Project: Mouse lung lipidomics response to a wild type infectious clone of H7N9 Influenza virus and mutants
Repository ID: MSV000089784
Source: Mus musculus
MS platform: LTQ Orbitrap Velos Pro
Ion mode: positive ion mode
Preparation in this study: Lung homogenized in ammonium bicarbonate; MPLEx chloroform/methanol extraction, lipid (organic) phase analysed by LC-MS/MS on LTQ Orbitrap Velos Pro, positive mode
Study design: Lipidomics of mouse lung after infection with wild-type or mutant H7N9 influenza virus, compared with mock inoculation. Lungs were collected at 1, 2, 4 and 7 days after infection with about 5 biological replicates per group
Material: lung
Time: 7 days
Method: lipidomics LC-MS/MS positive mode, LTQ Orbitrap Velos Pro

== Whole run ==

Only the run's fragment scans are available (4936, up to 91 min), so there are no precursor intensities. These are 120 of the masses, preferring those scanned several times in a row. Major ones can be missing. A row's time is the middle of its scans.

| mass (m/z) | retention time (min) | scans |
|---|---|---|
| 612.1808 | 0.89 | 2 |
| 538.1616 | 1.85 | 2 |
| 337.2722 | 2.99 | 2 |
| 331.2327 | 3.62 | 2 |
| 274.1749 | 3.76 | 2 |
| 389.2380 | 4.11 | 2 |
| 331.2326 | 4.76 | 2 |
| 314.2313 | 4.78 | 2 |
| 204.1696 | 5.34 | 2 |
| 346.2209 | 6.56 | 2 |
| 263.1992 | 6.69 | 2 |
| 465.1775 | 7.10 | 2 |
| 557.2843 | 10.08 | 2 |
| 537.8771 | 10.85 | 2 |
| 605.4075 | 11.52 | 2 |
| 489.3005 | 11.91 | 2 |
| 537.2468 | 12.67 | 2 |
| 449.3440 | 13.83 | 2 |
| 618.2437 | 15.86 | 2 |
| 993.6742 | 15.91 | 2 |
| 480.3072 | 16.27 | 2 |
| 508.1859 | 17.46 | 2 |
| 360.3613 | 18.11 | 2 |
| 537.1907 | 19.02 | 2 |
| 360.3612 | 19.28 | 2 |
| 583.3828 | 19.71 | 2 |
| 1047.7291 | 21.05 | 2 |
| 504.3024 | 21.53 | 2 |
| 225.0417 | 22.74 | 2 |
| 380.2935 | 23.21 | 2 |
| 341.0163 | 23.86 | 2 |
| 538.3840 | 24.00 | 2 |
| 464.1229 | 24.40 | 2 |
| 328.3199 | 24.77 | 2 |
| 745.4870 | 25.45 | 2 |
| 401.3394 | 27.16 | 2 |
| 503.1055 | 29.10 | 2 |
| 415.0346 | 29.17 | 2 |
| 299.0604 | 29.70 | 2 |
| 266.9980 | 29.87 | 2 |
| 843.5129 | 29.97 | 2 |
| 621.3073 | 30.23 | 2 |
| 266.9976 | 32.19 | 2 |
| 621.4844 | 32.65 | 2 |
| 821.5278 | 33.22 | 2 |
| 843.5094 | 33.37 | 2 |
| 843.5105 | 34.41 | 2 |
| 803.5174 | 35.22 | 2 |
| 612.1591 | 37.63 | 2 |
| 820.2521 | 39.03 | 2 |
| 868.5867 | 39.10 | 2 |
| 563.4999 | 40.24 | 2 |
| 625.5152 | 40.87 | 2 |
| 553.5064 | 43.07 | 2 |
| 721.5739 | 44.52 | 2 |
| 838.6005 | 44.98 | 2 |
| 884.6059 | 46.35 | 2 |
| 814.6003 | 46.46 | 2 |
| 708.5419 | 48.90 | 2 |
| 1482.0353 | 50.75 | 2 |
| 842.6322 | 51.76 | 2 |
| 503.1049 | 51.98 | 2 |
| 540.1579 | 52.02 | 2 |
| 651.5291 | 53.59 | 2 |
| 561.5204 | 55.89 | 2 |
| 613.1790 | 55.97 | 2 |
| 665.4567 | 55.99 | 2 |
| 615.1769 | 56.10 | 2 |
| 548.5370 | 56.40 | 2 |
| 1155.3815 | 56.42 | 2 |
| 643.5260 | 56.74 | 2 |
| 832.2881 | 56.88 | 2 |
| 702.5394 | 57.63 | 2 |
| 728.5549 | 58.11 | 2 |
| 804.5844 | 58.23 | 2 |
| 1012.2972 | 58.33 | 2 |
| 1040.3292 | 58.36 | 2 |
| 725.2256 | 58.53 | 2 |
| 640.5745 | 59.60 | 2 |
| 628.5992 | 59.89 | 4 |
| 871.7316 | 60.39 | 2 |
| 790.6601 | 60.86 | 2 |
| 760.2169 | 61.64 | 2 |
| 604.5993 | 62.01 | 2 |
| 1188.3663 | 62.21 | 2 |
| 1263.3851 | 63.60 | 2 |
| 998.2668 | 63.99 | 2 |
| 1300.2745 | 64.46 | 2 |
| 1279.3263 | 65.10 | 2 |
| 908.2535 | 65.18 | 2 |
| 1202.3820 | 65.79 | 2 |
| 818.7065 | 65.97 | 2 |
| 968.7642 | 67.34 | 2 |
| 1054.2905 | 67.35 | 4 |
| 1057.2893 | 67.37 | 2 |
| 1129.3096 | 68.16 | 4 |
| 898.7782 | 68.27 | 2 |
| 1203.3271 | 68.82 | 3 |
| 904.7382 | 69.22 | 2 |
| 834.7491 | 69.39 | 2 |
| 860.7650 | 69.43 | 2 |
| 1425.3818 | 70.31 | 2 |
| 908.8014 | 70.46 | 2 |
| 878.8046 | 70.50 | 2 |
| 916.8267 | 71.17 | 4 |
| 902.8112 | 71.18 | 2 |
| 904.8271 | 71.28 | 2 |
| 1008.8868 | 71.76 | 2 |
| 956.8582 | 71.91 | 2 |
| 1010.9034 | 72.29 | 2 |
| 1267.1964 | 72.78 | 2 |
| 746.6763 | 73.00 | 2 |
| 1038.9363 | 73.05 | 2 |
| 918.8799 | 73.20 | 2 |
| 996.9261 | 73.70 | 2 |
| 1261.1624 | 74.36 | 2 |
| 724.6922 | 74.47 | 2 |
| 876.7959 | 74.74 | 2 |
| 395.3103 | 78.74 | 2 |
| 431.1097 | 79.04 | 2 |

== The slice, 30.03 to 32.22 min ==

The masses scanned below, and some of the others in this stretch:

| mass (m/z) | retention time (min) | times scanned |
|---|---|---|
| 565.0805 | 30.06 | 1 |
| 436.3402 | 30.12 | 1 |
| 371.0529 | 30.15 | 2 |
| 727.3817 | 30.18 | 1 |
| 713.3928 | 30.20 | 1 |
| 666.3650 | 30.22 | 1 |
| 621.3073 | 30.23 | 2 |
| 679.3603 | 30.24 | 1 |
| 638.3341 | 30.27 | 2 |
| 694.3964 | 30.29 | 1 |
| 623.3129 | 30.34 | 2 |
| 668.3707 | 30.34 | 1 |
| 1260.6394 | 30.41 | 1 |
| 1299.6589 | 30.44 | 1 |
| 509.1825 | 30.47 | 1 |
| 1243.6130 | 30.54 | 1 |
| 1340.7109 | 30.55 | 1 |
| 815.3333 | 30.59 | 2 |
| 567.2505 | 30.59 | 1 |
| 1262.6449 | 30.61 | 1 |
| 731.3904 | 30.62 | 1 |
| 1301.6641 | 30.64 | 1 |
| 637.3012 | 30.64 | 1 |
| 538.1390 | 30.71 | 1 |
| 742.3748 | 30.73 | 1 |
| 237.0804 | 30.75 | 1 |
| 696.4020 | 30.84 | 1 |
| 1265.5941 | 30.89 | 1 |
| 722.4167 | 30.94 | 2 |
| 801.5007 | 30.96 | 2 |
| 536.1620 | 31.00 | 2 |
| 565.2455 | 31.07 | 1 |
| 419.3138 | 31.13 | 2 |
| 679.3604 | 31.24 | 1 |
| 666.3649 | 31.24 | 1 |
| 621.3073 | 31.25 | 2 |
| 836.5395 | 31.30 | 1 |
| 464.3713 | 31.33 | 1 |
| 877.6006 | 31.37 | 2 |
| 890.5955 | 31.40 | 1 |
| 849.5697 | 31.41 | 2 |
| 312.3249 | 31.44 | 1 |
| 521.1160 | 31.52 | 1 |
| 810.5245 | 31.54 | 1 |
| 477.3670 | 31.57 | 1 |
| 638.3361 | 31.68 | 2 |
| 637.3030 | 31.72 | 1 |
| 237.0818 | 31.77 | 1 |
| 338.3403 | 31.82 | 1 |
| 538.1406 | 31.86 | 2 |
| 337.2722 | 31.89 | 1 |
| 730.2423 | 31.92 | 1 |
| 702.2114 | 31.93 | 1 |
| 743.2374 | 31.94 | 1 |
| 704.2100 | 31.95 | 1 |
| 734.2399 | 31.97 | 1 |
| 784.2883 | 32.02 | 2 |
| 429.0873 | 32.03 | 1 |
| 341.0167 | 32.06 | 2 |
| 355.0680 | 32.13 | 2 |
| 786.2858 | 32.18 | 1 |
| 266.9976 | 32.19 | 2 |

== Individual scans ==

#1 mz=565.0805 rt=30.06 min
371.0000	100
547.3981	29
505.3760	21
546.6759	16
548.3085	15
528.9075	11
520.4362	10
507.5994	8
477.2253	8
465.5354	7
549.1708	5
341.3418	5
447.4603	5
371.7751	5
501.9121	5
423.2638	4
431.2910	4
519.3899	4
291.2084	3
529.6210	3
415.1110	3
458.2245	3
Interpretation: Tentatively dTDP-D-glucose, Cc1cn(C2CC(O)C(COP(=O)(O)OP(=O)(O)OC3OC(CO)C(O)C(O)C3O)O2)c(=O)[nH]c1=O or a related isomer (C16H26N2O16P2, [M+H]+).
Peak assignments: 371.0000 C10H12O13P+

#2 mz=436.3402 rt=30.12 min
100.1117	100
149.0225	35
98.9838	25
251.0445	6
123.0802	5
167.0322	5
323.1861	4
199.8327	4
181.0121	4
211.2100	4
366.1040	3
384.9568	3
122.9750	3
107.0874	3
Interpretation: Small ions: 123.0802 C8H11O+, 100.1117 C6H14N+.

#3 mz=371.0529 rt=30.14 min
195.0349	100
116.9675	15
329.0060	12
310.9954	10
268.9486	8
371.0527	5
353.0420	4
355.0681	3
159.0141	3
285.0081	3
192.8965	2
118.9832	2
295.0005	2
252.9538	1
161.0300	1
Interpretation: Reads as metal adduct ion. This scan alone may not settle the call.

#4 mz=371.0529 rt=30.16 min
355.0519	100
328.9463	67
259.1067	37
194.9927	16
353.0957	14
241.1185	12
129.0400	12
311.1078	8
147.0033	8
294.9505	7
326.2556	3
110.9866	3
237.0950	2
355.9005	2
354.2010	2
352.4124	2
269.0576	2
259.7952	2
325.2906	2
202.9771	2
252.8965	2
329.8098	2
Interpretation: Reads as metal adduct ion. This scan alone may not settle the call.

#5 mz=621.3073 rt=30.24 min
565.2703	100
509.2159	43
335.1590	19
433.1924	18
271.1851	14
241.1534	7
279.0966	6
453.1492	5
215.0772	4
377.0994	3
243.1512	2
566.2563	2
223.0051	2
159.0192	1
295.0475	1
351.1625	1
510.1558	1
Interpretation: The ion is C33H51O7P2+. This scan alone may not settle the call. Some main peaks are unassigned, so the spectrum may be mixed.

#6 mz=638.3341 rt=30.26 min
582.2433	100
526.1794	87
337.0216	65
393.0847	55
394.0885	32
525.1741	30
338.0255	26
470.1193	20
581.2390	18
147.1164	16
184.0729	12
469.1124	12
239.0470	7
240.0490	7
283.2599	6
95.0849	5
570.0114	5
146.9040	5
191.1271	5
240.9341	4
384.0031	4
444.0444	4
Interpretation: Best ion formula, uncertain: C33H54NO7P2+. This ion alone may not settle the call. Some main peaks are unassigned, so the spectrum may be mixed.

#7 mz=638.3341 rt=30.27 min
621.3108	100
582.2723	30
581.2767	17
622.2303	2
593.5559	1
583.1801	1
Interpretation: Best ion formula, uncertain: C33H54NO7P2+. This ion alone may not settle the call.
Peak assignments: 621.3108 C33H51O7P2+ loss of NH3; 582.2723 C29H46NO7P2+ loss of C4H8; 581.2767 C30H47O7P2+ loss of C3H7N

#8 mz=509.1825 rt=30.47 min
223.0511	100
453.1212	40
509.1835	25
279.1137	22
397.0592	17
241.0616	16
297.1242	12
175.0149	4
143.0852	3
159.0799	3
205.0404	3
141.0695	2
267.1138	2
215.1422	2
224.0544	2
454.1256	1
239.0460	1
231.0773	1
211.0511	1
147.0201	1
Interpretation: Reads as metal adduct ion.

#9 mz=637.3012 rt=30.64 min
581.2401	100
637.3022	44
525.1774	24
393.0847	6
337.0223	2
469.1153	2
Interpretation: Losses from the precursor: C4H8 to 581.2401. Candidate ion formulas, none certain: C29H49O15+ 0.48.

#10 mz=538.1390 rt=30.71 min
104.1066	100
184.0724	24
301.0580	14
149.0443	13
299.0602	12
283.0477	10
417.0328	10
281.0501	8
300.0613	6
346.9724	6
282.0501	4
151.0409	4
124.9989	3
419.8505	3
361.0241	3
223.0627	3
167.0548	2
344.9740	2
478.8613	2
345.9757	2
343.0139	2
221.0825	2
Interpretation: Small ions: 104.1066 C5H14NO+.

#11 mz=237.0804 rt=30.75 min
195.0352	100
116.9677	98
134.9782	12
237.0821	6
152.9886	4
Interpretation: Reads as inorganic or metal-containing ion.

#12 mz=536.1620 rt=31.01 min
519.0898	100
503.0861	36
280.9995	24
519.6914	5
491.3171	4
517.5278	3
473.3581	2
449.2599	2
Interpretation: Reads as siloxane background ion. This scan alone may not settle the call.

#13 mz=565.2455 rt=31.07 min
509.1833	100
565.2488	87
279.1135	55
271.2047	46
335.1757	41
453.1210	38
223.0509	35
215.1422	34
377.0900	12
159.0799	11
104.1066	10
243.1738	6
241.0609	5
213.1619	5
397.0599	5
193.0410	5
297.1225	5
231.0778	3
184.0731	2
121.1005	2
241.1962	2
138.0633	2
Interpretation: Best ion formula, uncertain: C29H43O7P2+.
Peak assignments: 565.2488 C29H43O7P2+ (precursor); 509.1833 C25H35O7P2+ loss of C4H8; 453.1210 C21H27O7P2+; 397.0599 C17H19O7P2+; 377.0900 C15H23O7P2+; 335.1757 C19H28O3P+; 297.1225 C15H22O4P+; 279.1135 C15H20O3P+; 271.2047 C19H27O+; 243.1738 C17H23O+; 241.0609 C11H14O4P+; 223.0509 C11H12O3P+; 215.1422 C15H19O+; 159.0799 C11H11O+

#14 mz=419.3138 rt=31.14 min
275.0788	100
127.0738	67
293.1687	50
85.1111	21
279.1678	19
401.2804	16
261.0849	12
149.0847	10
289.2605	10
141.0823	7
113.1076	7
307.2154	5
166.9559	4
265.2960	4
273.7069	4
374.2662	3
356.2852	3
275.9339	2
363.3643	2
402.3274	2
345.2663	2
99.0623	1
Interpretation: The ion is C26H43O4+. This scan alone may not settle the call. Some main peaks are unassigned, so the spectrum may be mixed.

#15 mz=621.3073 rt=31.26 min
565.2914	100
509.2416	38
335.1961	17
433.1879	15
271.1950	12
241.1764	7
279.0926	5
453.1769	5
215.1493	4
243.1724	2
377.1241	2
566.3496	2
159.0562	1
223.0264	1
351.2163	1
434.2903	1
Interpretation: The ion is C33H51O7P2+. This scan alone may not settle the call.

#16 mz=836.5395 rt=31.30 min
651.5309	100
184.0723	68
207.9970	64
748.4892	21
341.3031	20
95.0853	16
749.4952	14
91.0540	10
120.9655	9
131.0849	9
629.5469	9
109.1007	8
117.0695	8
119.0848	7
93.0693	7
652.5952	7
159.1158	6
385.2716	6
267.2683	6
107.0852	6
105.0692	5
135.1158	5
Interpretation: The ion is C46H79NO10P+. Class: Glycerophospholipids.
Peak assignments: 748.4892 C42H71NO8P+ loss of C4H8O2; 629.5469 C41H73O4+; 341.3031 C21H41O3+; 267.2683 C18H35O+; 184.0723 C5H15NO4P+; 159.1158 C12H15+; 135.1158 C10H15+; 131.0849 C10H11+; 119.0848 C9H11+; 117.0695 C9H9+; 109.1007 C8H13+; 107.0852 C8H11+; 105.0692 C8H9+; 95.0853 C7H11+; 93.0693 C7H9+; 91.0540 C7H7+

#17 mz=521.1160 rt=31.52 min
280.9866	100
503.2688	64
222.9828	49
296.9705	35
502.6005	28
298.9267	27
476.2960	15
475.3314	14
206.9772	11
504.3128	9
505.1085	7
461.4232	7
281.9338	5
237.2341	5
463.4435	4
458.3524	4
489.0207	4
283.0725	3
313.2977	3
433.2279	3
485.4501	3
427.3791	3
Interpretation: Reads as siloxane background ion. This scan alone may not settle the call.

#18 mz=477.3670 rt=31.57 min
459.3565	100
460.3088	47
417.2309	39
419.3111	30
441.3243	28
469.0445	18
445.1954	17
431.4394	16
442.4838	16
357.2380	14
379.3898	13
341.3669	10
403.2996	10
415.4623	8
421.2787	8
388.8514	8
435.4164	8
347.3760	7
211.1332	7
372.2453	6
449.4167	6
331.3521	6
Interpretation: Best ion formula, uncertain: C28H49N2O4+. Some main peaks are unassigned, so the spectrum may be mixed.

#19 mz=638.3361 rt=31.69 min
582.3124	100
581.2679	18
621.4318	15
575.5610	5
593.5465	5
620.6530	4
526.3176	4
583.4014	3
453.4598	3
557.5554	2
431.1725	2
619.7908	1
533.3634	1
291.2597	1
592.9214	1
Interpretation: Candidate ion formulas, none certain: C29H52NO14+ 0.27.

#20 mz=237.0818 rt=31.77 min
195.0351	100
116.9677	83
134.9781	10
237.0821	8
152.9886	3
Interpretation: Reads as inorganic or metal-containing ion.

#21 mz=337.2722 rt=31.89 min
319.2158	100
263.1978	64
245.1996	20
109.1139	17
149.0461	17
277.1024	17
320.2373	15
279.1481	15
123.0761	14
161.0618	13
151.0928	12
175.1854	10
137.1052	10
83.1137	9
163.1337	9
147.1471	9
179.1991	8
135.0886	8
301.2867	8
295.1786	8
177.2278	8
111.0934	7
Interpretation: Best ion formula, uncertain: C21H37O3+. Some main peaks are unassigned, so the spectrum may be mixed.

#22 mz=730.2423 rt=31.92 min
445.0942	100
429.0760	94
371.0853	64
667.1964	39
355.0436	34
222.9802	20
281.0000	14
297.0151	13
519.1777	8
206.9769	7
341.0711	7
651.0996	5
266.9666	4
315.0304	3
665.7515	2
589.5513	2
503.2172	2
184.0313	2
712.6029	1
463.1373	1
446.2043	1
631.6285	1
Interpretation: Candidate ion formulas, none certain: C34H40N3O15+ 0.11.

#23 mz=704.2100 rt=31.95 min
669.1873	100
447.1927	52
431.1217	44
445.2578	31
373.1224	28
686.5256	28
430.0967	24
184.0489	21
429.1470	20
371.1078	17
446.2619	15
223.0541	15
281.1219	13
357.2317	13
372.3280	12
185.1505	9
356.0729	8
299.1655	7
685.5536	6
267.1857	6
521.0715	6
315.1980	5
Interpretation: Formula C32H37BrF3N7O3 ([M+H]+), rings plus double bonds: 16. No structure assigned.
Peak assignments: 185.1505 C7H17N6+

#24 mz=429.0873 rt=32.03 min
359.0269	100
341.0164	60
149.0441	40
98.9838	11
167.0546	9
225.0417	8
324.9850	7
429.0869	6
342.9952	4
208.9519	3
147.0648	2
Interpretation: Reads as siloxane background ion.

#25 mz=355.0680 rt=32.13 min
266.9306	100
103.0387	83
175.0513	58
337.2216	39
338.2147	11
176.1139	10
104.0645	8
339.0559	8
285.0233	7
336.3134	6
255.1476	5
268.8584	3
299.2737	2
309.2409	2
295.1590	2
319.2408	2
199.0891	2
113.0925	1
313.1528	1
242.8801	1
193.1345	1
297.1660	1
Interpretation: Reads as siloxane background ion. This scan alone may not settle the call.

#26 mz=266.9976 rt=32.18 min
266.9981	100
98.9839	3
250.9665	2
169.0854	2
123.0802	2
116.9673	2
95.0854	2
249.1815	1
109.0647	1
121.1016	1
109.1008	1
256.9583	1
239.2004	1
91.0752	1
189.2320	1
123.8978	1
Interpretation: Reads as inorganic or metal-containing ion. This scan alone may not settle the call.

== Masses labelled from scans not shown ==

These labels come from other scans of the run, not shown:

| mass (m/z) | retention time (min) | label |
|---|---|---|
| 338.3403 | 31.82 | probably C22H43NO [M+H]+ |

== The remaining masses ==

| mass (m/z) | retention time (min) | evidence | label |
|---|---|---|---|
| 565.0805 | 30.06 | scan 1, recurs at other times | tentatively dTDP-D-glucose or an isomer, C16H26N2O16P2 [M+H]+ (perhaps background, or a peak's tail) |
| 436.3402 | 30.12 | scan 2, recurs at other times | unlabelled (perhaps background, or a peak's tail) |
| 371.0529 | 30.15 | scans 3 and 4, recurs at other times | probably a metal adduct ion (perhaps background, or a peak's tail) |
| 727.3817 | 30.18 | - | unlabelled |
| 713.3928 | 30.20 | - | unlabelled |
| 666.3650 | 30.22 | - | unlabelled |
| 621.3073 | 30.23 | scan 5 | probably C33H51O7P2+ (the spectrum may be mixed) |
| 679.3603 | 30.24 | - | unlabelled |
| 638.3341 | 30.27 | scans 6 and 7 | tentatively C33H54NO7P2+ (the spectrum may be mixed) |
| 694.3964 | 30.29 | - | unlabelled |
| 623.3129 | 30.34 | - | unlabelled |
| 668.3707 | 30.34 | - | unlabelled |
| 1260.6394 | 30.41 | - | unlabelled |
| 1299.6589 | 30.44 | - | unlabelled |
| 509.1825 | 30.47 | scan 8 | probably a metal adduct ion |
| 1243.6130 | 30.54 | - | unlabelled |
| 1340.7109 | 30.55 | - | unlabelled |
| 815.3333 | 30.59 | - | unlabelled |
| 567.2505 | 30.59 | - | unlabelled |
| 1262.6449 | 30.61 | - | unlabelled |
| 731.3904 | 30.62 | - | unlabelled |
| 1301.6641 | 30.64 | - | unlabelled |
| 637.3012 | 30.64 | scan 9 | unlabelled |
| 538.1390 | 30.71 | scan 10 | unlabelled |
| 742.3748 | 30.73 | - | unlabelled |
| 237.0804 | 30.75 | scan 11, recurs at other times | probably an inorganic or metal-containing ion (perhaps background, or a peak's tail) |
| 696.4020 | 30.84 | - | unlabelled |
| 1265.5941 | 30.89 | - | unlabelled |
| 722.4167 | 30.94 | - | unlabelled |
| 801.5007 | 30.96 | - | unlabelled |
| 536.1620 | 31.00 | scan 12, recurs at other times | probably a siloxane background ion (perhaps background, or a peak's tail) |
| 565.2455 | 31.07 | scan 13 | tentatively C29H43O7P2+ |
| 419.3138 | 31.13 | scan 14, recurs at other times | probably C26H43O4+ (the spectrum may be mixed) (perhaps background, or a peak's tail) |
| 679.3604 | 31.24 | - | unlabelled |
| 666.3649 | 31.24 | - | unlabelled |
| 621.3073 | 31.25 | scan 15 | probably C33H51O7P2+ |
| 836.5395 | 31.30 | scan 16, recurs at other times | C46H79NO10P+ (perhaps background, or a peak's tail) |
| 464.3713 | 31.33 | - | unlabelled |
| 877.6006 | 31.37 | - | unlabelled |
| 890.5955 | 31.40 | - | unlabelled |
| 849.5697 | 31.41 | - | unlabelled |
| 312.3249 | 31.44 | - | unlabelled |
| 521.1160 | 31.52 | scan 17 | probably a siloxane background ion |
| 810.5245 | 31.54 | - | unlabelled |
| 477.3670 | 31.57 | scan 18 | tentatively C28H49N2O4+ (the spectrum may be mixed) |
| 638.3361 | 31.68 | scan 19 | unlabelled |
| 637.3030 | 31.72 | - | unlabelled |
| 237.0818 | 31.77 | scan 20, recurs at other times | probably an inorganic or metal-containing ion (perhaps background, or a peak's tail) |
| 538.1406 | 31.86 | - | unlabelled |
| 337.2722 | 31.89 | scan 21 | tentatively C21H37O3+ (the spectrum may be mixed) |
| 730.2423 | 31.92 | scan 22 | unlabelled |
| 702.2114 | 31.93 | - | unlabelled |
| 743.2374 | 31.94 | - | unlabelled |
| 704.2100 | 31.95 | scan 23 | probably C32H37BrF3N7O3 [M+H]+ |
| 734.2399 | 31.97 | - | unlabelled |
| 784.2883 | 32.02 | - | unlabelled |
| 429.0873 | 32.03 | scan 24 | probably a siloxane background ion |
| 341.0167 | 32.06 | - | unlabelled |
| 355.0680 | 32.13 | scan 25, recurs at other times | probably a siloxane background ion (perhaps background, or a peak's tail) |
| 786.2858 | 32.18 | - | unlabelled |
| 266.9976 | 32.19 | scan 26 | probably an inorganic or metal-containing ion |